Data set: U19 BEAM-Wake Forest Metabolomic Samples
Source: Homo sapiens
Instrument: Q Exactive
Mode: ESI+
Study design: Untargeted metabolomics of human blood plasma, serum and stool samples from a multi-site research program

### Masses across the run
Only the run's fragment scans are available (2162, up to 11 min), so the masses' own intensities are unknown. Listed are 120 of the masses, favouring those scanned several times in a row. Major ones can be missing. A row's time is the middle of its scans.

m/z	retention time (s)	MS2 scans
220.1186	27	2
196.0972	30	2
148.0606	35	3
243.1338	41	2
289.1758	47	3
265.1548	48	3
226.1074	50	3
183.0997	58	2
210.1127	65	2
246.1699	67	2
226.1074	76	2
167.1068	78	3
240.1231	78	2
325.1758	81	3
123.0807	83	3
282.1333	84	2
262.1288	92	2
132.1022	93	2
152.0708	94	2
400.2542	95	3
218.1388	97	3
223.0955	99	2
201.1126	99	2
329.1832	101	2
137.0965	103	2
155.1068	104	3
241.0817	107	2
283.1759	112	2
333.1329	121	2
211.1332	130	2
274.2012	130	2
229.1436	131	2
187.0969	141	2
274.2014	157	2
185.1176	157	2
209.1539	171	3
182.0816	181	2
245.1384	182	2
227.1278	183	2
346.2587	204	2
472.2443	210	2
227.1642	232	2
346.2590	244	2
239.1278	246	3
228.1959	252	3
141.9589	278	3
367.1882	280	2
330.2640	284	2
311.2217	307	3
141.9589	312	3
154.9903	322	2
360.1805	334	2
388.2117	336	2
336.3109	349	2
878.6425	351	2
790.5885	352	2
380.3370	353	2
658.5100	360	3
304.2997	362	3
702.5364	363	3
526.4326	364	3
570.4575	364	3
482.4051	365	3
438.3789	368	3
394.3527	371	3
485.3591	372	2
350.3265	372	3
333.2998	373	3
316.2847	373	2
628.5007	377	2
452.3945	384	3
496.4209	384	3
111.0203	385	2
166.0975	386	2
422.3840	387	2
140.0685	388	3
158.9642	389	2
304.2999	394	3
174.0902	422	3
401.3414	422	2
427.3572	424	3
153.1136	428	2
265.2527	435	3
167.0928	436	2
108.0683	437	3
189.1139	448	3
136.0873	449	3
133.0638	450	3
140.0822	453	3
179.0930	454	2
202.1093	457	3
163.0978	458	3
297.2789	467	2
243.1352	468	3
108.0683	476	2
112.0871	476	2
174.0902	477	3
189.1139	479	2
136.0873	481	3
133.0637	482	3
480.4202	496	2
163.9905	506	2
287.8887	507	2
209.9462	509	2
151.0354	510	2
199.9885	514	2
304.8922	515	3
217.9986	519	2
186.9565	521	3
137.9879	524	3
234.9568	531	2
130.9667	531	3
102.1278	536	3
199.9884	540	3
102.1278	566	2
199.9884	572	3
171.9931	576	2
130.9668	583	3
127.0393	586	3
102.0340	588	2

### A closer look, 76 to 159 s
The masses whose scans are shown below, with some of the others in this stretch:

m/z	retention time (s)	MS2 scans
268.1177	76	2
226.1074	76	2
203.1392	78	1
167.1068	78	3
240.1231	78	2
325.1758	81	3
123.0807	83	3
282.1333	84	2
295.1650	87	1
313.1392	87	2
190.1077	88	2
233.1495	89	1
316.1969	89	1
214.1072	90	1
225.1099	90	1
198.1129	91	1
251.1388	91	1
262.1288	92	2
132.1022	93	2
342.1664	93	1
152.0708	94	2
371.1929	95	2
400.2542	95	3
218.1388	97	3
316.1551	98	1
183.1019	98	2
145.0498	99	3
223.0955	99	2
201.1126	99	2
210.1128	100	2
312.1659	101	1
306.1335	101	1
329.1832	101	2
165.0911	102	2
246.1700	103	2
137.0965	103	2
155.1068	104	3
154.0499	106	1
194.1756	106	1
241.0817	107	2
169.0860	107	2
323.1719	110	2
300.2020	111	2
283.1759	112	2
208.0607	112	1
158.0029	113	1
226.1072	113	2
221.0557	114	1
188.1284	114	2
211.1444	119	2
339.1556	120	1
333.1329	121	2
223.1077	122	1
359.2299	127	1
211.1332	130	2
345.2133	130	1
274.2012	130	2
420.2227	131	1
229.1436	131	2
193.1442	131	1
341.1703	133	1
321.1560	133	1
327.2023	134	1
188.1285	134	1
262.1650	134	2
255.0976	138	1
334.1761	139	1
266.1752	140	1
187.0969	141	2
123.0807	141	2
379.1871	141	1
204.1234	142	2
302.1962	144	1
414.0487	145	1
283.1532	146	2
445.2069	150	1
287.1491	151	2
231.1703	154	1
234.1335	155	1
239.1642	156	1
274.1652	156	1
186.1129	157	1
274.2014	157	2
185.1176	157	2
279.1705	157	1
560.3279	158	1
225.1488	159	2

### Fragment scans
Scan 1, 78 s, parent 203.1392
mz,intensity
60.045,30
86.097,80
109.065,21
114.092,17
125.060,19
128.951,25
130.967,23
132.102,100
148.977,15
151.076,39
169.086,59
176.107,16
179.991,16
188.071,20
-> C9H19N2O3+; most likely C9H18N2O3 as [M+H]+. No structure assigned. (p = 0.75). Class: Carboxylic acids and derivatives.
Structure candidates for C9H18N2O3 [M+H]+, most likely first:
- 15% Ala-Ile, CCC(C)C(NC(=O)C(C)N)C(=O)O
- 11% Ala-Leu, CC(C)CC(NC(=O)C(C)N)C(=O)O
- 74% something else
Peaks:
- m/z 60.045 C2H6NO+
- m/z 86.097 C5H12N+
- m/z 109.065 C7H9O+
- m/z 114.092 C6H12NO+ loss of C3H7NO2
- m/z 125.060 C7H9O2+
- m/z 132.102 C6H14NO2+ loss of C3H5NO

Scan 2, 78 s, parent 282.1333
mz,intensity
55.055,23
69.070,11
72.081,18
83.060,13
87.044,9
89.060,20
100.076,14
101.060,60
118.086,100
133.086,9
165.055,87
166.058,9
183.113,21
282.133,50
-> Ion formula probably C14H20NO5+. (p = 0.64).
Peaks:
- m/z 55.055 C4H7+
- m/z 69.070 C5H9+
- m/z 72.081 C4H10N+
- m/z 87.044 C4H7O2+
- m/z 89.060 C4H9O2+
- m/z 100.076 C5H10NO+
- m/z 101.060 C5H9O2+
- m/z 118.086 C5H12NO2+
- m/z 133.086 C6H13O3+
- m/z 165.055 C9H9O3+
- m/z 282.133 C14H20NO5+ (precursor)

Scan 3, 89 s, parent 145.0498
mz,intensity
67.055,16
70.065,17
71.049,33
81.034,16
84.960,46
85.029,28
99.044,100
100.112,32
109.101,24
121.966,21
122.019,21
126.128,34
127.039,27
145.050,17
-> Precursor loses H2O to 127.039, CH2O2 to 99.044, C2H4O2 to 85.029, C2H2O3 to 71.049. By mass alone: 127.039 C6H7O3+, 99.044 C5H7O2+, 85.029 C4H5O2+, 81.034 C5H5O+, 71.049 C4H7O+, 67.055 C5H7+. Formula: undetermined. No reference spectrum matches.

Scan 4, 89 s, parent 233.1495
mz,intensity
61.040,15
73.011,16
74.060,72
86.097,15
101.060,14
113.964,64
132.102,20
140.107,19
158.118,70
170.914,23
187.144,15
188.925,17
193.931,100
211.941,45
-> C10H21N2O4+; most likely C10H20N2O4 as [M+H]+. No structure assigned. Some main peaks are unassigned, so the spectrum may be mixed.

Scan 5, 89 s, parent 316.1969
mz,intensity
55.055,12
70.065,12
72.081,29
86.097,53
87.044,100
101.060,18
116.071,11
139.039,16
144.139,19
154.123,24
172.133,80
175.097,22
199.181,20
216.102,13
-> By mass alone: 116.071 C5H10NO2+, 101.060 C5H9O2+, 87.044 C4H7O2+, 86.097 C5H12N+, 72.081 C4H10N+, 70.065 C4H8N+, 55.055 C4H7+. Often a marker: 86.097 (leucine or isoleucine immonium); isomers are possible. Formula: undetermined. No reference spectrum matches.

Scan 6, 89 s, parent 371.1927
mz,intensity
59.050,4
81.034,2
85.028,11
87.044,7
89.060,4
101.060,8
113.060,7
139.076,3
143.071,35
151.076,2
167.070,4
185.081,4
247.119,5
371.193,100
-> Ion formula probably C16H27N4O6+. This ion alone may not settle the call. (p = 0.75).
Peaks:
- m/z 59.050 C3H7O+
- m/z 81.034 C5H5O+
- m/z 85.028 C4H5O2+
- m/z 87.044 C4H7O2+
- m/z 89.060 C4H9O2+
- m/z 101.060 C5H9O2+
- m/z 113.060 C6H9O2+
- m/z 139.076 C8H11O2+
- m/z 143.071 C7H11O3+
- m/z 151.076 C9H11O2+
- m/z 167.070 C9H11O3+
- m/z 185.081 C9H13O4+
- m/z 247.119 C11H19O6+
- m/z 371.193 C16H27N4O6+ (precursor)

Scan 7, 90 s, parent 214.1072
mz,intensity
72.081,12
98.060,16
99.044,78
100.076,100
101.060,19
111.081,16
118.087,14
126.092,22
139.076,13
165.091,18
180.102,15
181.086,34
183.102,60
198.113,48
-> Ion formula probably C10H16NO4+. (p = 0.63).
Peaks:
- m/z 72.081 C4H10N+
- m/z 98.060 C5H8NO+
- m/z 99.044 C5H7O2+
- m/z 100.076 C5H10NO+
- m/z 101.060 C5H9O2+
- m/z 111.081 C7H11O+
- m/z 118.087 C5H12NO2+ loss of C5H4O2
- m/z 126.092 C7H12NO+ loss of C3H4O3
- m/z 139.076 C8H11O2+ loss of C2H5NO2

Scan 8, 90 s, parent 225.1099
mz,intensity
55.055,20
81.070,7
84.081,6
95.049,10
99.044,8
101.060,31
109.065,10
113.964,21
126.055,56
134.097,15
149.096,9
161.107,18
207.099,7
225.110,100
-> Precursor loses H2O to 207.099. By mass alone: 161.107 C10H13N2+, 134.097 C9H12N+, 101.060 C5H9O2+, 99.044 C5H7O2+, 84.081 C5H10N+, 81.070 C6H9+, 55.055 C4H7+. Formula: undetermined. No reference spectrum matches.

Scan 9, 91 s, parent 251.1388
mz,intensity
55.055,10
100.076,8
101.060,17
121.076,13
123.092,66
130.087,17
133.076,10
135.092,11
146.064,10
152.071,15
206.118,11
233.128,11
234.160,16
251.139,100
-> C13H19N2O3+; most likely C13H18N2O3 as [M+H]+. No structure assigned. (p = 0.85).
Peaks:
- m/z 55.055 C4H7+
- m/z 100.076 C5H10NO+
- m/z 101.060 C5H9O2+
- m/z 121.076 C7H9N2+
- m/z 123.092 C7H11N2+
- m/z 130.087 C6H12NO2+
- m/z 133.076 C8H9N2+
- m/z 135.092 C8H11N2+
- m/z 152.071 C8H10NO2+ loss of C5H9NO
- m/z 206.118 C12H16NO2+ loss of CH3NO
- m/z 233.128 C13H17N2O2+ loss of H2O
- m/z 251.139 C13H19N2O3+ (precursor)

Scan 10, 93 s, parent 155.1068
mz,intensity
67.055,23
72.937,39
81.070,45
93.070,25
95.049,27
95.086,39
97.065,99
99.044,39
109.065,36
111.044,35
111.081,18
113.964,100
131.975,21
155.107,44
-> Composition C9H15O2+; not identified further. Possibly formed in the source. (p = 1.00).
Peaks:
- m/z 67.055 C5H7+ loss of C4H8O2
- m/z 81.070 C6H9+ loss of C3H6O2
- m/z 93.070 C7H9+ loss of C2H6O2
- m/z 95.049 C6H7O+ loss of C3H8O
- m/z 95.086 C7H11+ loss of C2H4O2
- m/z 97.065 C6H9O+ loss of C3H6O
- m/z 99.044 C5H7O2+ loss of C4H8
- m/z 109.065 C7H9O+ loss of C2H6O
- m/z 111.044 C6H7O2+ loss of C3H8
- m/z 111.081 C7H11O+ loss of C2H4O
- m/z 155.107 C9H15O2+ (precursor)

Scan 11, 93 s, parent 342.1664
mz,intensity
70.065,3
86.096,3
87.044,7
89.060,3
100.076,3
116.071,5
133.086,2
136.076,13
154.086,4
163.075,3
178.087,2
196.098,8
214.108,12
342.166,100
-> By mass alone: 154.086 C8H12NO2+, 136.076 C8H10NO+, 133.086 C6H13O3+, 116.071 C5H10NO2+, 100.076 C5H10NO+, 89.060 C4H9O2+, 87.044 C4H7O2+, 86.096 C5H12N+, 70.065 C4H8N+. Often a marker: 136.076 (tyrosine immonium), 133.086 (polyethylene glycol unit), 89.060 (polyethylene glycol unit); isomers are possible. Candidate ion formulas, none certain: C15H24N3O6+, score 0.19. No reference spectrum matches.

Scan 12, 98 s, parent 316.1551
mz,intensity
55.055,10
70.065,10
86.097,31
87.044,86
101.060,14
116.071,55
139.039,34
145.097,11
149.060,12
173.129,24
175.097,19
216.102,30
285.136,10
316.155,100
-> Composition C18H22NO4+; not identified further. (p = 0.91).
Peaks:
- m/z 55.055 C4H7+
- m/z 70.065 C4H8N+
- m/z 86.097 C5H12N+
- m/z 87.044 C4H7O2+
- m/z 101.060 C5H9O2+
- m/z 116.071 C5H10NO2+
- m/z 139.039 C7H7O3+
- m/z 149.060 C9H9O2+
- m/z 175.097 C8H15O4+
- m/z 216.102 C13H14NO2+
- m/z 285.136 C17H19NO3+•
- m/z 316.155 C18H22NO4+ (precursor)

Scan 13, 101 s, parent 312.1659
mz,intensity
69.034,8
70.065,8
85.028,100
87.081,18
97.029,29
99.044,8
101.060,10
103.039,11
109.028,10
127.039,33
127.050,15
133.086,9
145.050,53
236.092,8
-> C12H26NO8+; most likely C12H22O8 as [M+NH4]+. No structure assigned. (p = 0.97).
Peaks:
- m/z 69.034 C4H5O+
- m/z 85.028 C4H5O2+
- m/z 87.081 C5H11O+
- m/z 97.029 C5H5O2+
- m/z 99.044 C5H7O2+
- m/z 101.060 C5H9O2+
- m/z 103.039 C4H7O3+
- m/z 109.028 C6H5O2+
- m/z 127.039 C6H7O3+
- m/z 133.086 C6H13O3+
- m/z 145.050 C6H9O4+

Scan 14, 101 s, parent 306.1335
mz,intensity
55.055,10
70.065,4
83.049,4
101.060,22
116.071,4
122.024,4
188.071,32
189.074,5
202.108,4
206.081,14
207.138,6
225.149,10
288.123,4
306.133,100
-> Ion formula probably C16H20NO5+. (p = 0.74).
Peaks:
- m/z 55.055 C4H7+
- m/z 70.065 C4H8N+
- m/z 83.049 C5H7O+
- m/z 101.060 C5H9O2+
- m/z 116.071 C5H10NO2+
- m/z 122.024 C6H4NO2+
- m/z 188.071 C11H10NO2+
- m/z 202.108 C9H16NO4+
- m/z 206.081 C11H12NO3+
- m/z 207.138 C13H19O2+ loss of C3HNO3
- m/z 288.123 C16H18NO4+ loss of H2O
- m/z 306.133 C16H20NO5+ (precursor)

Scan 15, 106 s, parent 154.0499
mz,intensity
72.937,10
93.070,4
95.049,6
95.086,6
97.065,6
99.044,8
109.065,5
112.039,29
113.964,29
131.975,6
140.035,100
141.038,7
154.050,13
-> C7H8NO3+; most likely C7H7NO3 as [M+H]+. No structure assigned. (p = 0.99).
Peaks:
- m/z 95.049 C6H7O+ loss of CHNO2
- m/z 99.044 C5H7O2+ loss of C2HNO
- m/z 112.039 C5H6NO2+ loss of C2H2O
- m/z 140.035 C6H6NO3+ loss of CH2
- m/z 154.050 C7H8NO3+ (precursor)

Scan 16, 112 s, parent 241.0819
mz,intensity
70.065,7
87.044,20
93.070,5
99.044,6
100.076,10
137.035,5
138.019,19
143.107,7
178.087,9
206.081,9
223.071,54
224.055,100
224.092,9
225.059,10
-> C10H13N2O5+; most likely C10H12N2O5 as [M+H]+. No structure assigned. (p = 0.84).
Peaks:
- m/z 70.065 C4H8N+
- m/z 87.044 C4H7O2+
- m/z 93.070 C7H9+
- m/z 99.044 C5H7O2+
- m/z 100.076 C5H10NO+
- m/z 137.035 C6H5N2O2+
- m/z 138.019 C6H4NO3+
- m/z 223.071 C10H11N2O4+ loss of H2O
- m/z 224.055 C10H10NO5+ loss of NH3

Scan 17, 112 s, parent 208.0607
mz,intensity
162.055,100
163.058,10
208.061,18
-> C10H10NO4+; most likely C10H9NO4 as [M+H]+. No structure assigned. (p = 0.94).
Peaks:
- m/z 162.055 C9H8NO2+ loss of CH2O2
- m/z 208.061 C10H10NO4+ (precursor)

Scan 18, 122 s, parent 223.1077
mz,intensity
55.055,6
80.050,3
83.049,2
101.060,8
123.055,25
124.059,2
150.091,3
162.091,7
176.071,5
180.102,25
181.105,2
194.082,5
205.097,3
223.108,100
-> Composition C11H15N2O3+; not identified further. (p = 0.95).
Peaks:
- m/z 55.055 C4H7+
- m/z 80.050 C5H6N+
- m/z 83.049 C5H7O+
- m/z 101.060 C5H9O2+
- m/z 123.055 C6H7N2O+
- m/z 150.091 C9H12NO+ loss of C2H3NO2
- m/z 162.091 C10H12NO+ loss of CH3NO2
- m/z 176.071 C10H10NO2+ loss of CH5NO
- m/z 180.102 C10H14NO2+ loss of HNCO
- m/z 194.082 C10H12NO3+ loss of CH3N
- m/z 205.097 C11H13N2O2+ loss of H2O
- m/z 223.108 C11H15N2O3+ (precursor)

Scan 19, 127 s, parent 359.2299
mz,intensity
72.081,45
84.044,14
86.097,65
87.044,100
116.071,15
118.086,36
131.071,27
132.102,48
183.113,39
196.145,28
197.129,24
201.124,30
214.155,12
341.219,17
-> C16H31N4O5+; most likely C16H30N4O5 as [M+H]+. No structure assigned. (p = 1.00).
Peaks:
- m/z 72.081 C4H10N+
- m/z 84.044 C4H6NO+
- m/z 86.097 C5H12N+
- m/z 87.044 C4H7O2+
- m/z 116.071 C5H10NO2+
- m/z 118.086 C5H12NO2+
- m/z 131.071 C6H11O3+
- m/z 132.102 C6H14NO2+
- m/z 183.113 C9H15N2O2+
- m/z 196.145 C10H18N3O+
- m/z 197.129 C10H17N2O2+
- m/z 201.124 C9H17N2O3+
- m/z 214.155 C10H20N3O2+
- m/z 341.219 C16H29N4O4+ loss of H2O

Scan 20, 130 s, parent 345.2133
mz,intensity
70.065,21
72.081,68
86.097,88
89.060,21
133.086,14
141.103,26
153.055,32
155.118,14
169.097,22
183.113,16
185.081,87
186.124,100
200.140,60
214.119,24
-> C15H29N4O5+; most likely C15H28N4O5 as [M+H]+. No structure assigned. (p = 0.95).
Peaks:
- m/z 70.065 C4H8N+
- m/z 72.081 C4H10N+
- m/z 86.097 C5H12N+
- m/z 89.060 C4H9O2+
- m/z 133.086 C6H13O3+
- m/z 141.103 C7H13N2O+
- m/z 153.055 C8H9O3+
- m/z 155.118 C8H15N2O+
- m/z 169.097 C8H13N2O2+
- m/z 183.113 C9H15N2O2+
- m/z 185.081 C9H13O4+
- m/z 186.124 C8H16N3O2+
- m/z 200.140 C9H18N3O2+
- m/z 214.119 C9H16N3O3+

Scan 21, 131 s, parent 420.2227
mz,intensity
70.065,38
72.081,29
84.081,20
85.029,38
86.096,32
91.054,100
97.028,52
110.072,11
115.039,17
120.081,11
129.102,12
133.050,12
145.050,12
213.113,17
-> Composition C19H34NO9+; not identified further. (p = 0.93).
Peaks:
- m/z 85.029 C4H5O2+
- m/z 91.054 C7H7+
- m/z 97.028 C5H5O2+
- m/z 115.039 C5H7O3+
- m/z 133.050 C5H9O4+
- m/z 145.050 C6H9O4+
- m/z 213.113 C11H17O4+

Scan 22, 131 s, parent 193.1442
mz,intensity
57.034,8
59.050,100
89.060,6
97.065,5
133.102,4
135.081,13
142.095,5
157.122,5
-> C9H21O4+; most likely C9H20O4 as [M+H]+. No structure assigned. (p = 0.92).
Structure candidates for C9H20O4 [M+H]+, most likely first:
- 11% 2-[2-(2-hydroxypropoxy)propoxy]propan-1-ol, CC(O)COC(C)COC(C)CO
- 89% something else
Peaks:
- m/z 57.034 C3H5O+
- m/z 59.050 C3H7O+
- m/z 89.060 C4H9O2+
- m/z 97.065 C6H9O+
- m/z 157.122 C9H17O2+ loss of 2 H2O

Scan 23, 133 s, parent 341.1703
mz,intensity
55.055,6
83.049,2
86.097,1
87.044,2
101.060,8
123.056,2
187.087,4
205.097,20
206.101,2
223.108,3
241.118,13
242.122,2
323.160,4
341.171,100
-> C16H25N2O6+; most likely C16H24N2O6 as [M+H]+. No structure assigned. (p = 0.77).
Peaks:
- m/z 55.055 C4H7+
- m/z 83.049 C5H7O+
- m/z 86.097 C5H12N+
- m/z 87.044 C4H7O2+
- m/z 101.060 C5H9O2+
- m/z 123.056 C6H7N2O+
- m/z 187.087 C11H11N2O+
- m/z 205.097 C11H13N2O2+
- m/z 223.108 C11H15N2O3+
- m/z 241.118 C11H17N2O4+
- m/z 323.160 C16H23N2O5+ loss of H2O
- m/z 341.171 C16H25N2O6+ (precursor)

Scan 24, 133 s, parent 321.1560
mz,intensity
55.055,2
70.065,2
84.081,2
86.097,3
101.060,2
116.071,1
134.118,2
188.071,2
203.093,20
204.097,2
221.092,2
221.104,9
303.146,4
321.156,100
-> Ion formula probably C15H21N4O4+. This ion alone may not settle the call. (p = 0.74).
Peaks:
- m/z 55.055 C4H7+
- m/z 70.065 C4H8N+
- m/z 84.081 C5H10N+
- m/z 86.097 C5H12N+
- m/z 101.060 C5H9O2+
- m/z 116.071 C5H10NO2+
- m/z 134.118 C6H16NO2+
- m/z 188.071 C11H10NO2+
- m/z 203.093 C10H11N4O+
- m/z 221.092 C11H13N2O3+
- m/z 221.104 C10H13N4O2+
- m/z 303.146 C15H19N4O3+ loss of H2O
- m/z 321.156 C15H21N4O4+ (precursor)

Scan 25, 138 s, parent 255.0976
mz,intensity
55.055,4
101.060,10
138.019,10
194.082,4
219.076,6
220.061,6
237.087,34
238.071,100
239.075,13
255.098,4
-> Composition C11H15N2O5+; not identified further. (p = 1.00).
Peaks:
- m/z 55.055 C4H7+
- m/z 101.060 C5H9O2+
- m/z 138.019 C6H4NO3+
- m/z 194.082 C10H12NO3+ loss of CH3NO2
- m/z 219.076 C11H11N2O3+ loss of 2 H2O
- m/z 220.061 C11H10NO4+ loss of H2O + NH3
- m/z 237.087 C11H13N2O4+ loss of H2O
- m/z 238.071 C11H12NO5+ loss of NH3
- m/z 255.098 C11H15N2O5+ (precursor)

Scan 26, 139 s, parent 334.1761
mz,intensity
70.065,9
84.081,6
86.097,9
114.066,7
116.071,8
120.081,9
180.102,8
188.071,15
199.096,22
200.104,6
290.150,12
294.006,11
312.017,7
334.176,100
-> Ion formula probably C17H24N3O4+. (p = 0.57).
Peaks:
- m/z 70.065 C4H8N+
- m/z 84.081 C5H10N+
- m/z 86.097 C5H12N+
- m/z 114.066 C4H8N3O+
- m/z 116.071 C5H10NO2+
- m/z 120.081 C8H10N+
- m/z 180.102 C10H14NO2+
- m/z 188.071 C11H10NO2+
- m/z 200.104 C8H14N3O3+
- m/z 290.150 C15H20N3O3+ loss of C2H4O
- m/z 334.176 C17H24N3O4+ (precursor)

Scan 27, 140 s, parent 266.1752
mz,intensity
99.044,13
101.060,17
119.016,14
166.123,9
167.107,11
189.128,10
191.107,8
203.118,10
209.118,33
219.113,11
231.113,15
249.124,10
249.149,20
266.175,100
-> Composition C15H24NO3+; not identified further. (p = 0.99).
Peaks:
- m/z 99.044 C5H7O2+
- m/z 101.060 C5H9O2+
- m/z 166.123 C10H16NO+
- m/z 167.107 C10H15O2+ loss of C5H9NO
- m/z 189.128 C13H17O+ loss of C2H7NO2
- m/z 191.107 C12H15O2+ loss of C3H9NO
- m/z 209.118 C12H17O3+ loss of C3H7N
- m/z 249.149 C15H21O3+ loss of NH3
- m/z 266.175 C15H24NO3+ (precursor)

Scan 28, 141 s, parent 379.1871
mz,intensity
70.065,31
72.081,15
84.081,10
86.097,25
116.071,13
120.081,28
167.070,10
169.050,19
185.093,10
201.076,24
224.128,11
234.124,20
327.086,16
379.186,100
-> By mass alone: 169.050 C8H9O4+, 167.070 C9H11O3+, 120.081 C8H10N+, 116.071 C5H10NO2+, 86.097 C5H12N+, 84.081 C5H10N+, 72.081 C4H10N+, 70.065 C4H8N+. Often a marker: 120.081 (phenylalanine immonium), 86.097 (leucine or isoleucine immonium), 84.081 (lysine or pipecolate immonium); isomers are possible. Candidate ion formulas, none certain: C19H27N2O6+, score 0.11. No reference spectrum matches.

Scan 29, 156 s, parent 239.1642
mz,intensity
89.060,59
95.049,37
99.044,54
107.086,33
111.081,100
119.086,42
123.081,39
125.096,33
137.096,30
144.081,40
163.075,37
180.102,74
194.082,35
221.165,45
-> C14H23O3+; most likely C14H22O3 as [M+H]+. No structure assigned. (p = 0.91).
Peaks:
- m/z 95.049 C6H7O+
- m/z 99.044 C5H7O2+
- m/z 107.086 C8H11+
- m/z 111.081 C7H11O+
- m/z 119.086 C9H11+
- m/z 123.081 C8H11O+
- m/z 125.096 C8H13O+
- m/z 137.096 C9H13O+

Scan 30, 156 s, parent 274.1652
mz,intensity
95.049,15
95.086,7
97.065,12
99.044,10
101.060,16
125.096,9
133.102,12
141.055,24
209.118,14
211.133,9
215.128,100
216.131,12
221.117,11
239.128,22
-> C13H24NO5+; most likely C13H20O5 as [M+NH4]+. No structure assigned. (p = 0.94).
Peaks:
- m/z 95.049 C6H7O+
- m/z 95.086 C7H11+
- m/z 97.065 C6H9O+
- m/z 99.044 C5H7O2+
- m/z 101.060 C5H9O2+
- m/z 125.096 C8H13O+
- m/z 133.102 C10H13+
- m/z 141.055 C7H9O3+
- m/z 209.118 C12H17O3+
- m/z 211.133 C12H19O3+ loss of CH5NO2
- m/z 215.128 C11H19O4+ loss of C2H5NO
- m/z 221.117 C13H17O3+ loss of 2 H2O + NH3
- m/z 239.128 C13H19O4+ loss of H2O + NH3

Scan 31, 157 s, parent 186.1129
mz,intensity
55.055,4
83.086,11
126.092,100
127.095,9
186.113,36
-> C9H16NO3+; most likely C9H15NO3 as [M+H]+. No structure assigned. (p = 0.94).
Peaks:
- m/z 55.055 C4H7+
- m/z 83.086 C6H11+
- m/z 126.092 C7H12NO+ loss of C2H4O2
- m/z 186.113 C9H16NO3+ (precursor)

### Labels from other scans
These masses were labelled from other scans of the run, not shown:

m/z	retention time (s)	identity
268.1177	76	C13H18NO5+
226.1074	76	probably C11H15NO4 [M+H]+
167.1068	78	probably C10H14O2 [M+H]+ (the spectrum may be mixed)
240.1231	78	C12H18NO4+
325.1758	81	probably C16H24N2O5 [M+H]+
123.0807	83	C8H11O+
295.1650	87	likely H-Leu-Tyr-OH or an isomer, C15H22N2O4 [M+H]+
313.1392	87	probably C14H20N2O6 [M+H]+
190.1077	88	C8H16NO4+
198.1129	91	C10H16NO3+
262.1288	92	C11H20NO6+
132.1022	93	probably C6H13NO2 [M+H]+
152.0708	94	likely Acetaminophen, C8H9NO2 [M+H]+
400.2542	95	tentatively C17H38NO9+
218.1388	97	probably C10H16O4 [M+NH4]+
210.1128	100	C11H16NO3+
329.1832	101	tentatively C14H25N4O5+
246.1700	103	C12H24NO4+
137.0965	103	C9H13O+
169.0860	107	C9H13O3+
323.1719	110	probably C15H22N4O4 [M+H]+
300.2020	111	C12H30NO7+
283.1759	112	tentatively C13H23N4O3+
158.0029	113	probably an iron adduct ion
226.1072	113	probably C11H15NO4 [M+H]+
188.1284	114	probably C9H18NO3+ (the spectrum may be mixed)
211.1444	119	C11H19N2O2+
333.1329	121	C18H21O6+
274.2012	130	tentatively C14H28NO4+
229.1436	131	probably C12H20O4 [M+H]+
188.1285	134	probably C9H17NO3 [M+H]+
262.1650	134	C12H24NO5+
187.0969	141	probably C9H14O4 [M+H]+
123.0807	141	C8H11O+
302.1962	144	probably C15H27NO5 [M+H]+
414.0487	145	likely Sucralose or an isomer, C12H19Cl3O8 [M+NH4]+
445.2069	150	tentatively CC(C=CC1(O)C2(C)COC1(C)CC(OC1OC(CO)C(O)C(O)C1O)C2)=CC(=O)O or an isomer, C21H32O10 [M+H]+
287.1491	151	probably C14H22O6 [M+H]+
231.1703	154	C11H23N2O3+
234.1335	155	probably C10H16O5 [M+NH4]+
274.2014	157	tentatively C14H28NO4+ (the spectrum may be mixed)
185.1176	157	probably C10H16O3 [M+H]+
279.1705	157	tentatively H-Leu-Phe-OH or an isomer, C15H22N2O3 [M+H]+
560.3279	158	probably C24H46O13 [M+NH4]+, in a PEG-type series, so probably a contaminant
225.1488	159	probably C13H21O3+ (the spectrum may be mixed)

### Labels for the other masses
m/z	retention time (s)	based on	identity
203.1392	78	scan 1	probably C9H18N2O3 [M+H]+
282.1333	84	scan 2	tentatively C14H20NO5+
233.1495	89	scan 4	probably C10H20N2O4 [M+H]+ (the spectrum may be mixed)
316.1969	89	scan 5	unassigned
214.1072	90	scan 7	tentatively C10H16NO4+
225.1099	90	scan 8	unassigned
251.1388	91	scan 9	probably C13H18N2O3 [M+H]+
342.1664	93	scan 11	unassigned
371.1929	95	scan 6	tentatively C16H27N4O6+
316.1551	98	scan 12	C18H22NO4+
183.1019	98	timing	probably [M+H-H2O]+ of the molecule that gives 218.1388 (C10H16O4)
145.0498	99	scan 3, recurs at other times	unassigned (perhaps background, or a peak's tail)
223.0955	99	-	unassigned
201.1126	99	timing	probably [M+H]+ of the molecule that gives 218.1388 (C10H16O4)
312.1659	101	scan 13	probably C12H22O8 [M+NH4]+
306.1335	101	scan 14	tentatively C16H20NO5+
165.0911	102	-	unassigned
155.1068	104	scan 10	C9H15O2+
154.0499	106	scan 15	probably C7H7NO3 [M+H]+
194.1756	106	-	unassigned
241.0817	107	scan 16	probably C10H12N2O5 [M+H]+
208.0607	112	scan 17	probably C10H9NO4 [M+H]+
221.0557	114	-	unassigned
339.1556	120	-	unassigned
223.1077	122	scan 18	C11H15N2O3+
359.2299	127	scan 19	probably C16H30N4O5 [M+H]+
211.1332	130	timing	probably [M+H-H2O]+ of the molecule that gives 229.1436 (C12H20O4)
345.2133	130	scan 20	probably C15H28N4O5 [M+H]+
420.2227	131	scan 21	C19H34NO9+
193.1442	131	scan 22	probably C9H20O4 [M+H]+
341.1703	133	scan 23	probably C16H24N2O6 [M+H]+
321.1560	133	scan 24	tentatively C15H21N4O4+
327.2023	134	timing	probably [M+H-H2O]+ of the molecule that gives 345.2133 (C15H28N4O5)
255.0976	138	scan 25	C11H15N2O5+
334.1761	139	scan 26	tentatively C17H24N3O4+
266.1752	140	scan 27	C15H24NO3+
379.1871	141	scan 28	unassigned
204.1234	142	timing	probably [M+NH4]+ of the molecule that gives 187.0969 (C9H14O4)
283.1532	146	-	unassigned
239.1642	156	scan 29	probably C14H22O3 [M+H]+
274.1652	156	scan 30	probably C13H20O5 [M+NH4]+
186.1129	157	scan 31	probably C9H15NO3 [M+H]+

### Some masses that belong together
- At 97 s, 3 masses probably come from one molecule, C10H16O4: 218.1388 [M+NH4]+, 201.1126 [M+H]+ and 183.1019 [M+H-H2O]+.
- At 130 s, 2 masses probably come from one molecule, C15H28N4O5: 345.2133 [M+H]+ and 327.2023 [M+H-H2O]+.
- At 131 s, 2 masses probably come from one molecule, C12H20O4: 229.1436 [M+H]+ and 211.1332 [M+H-H2O]+.
- At 141 s, 2 masses probably come from one molecule, C9H14O4: 187.0969 [M+H]+ and 204.1234 [M+NH4]+.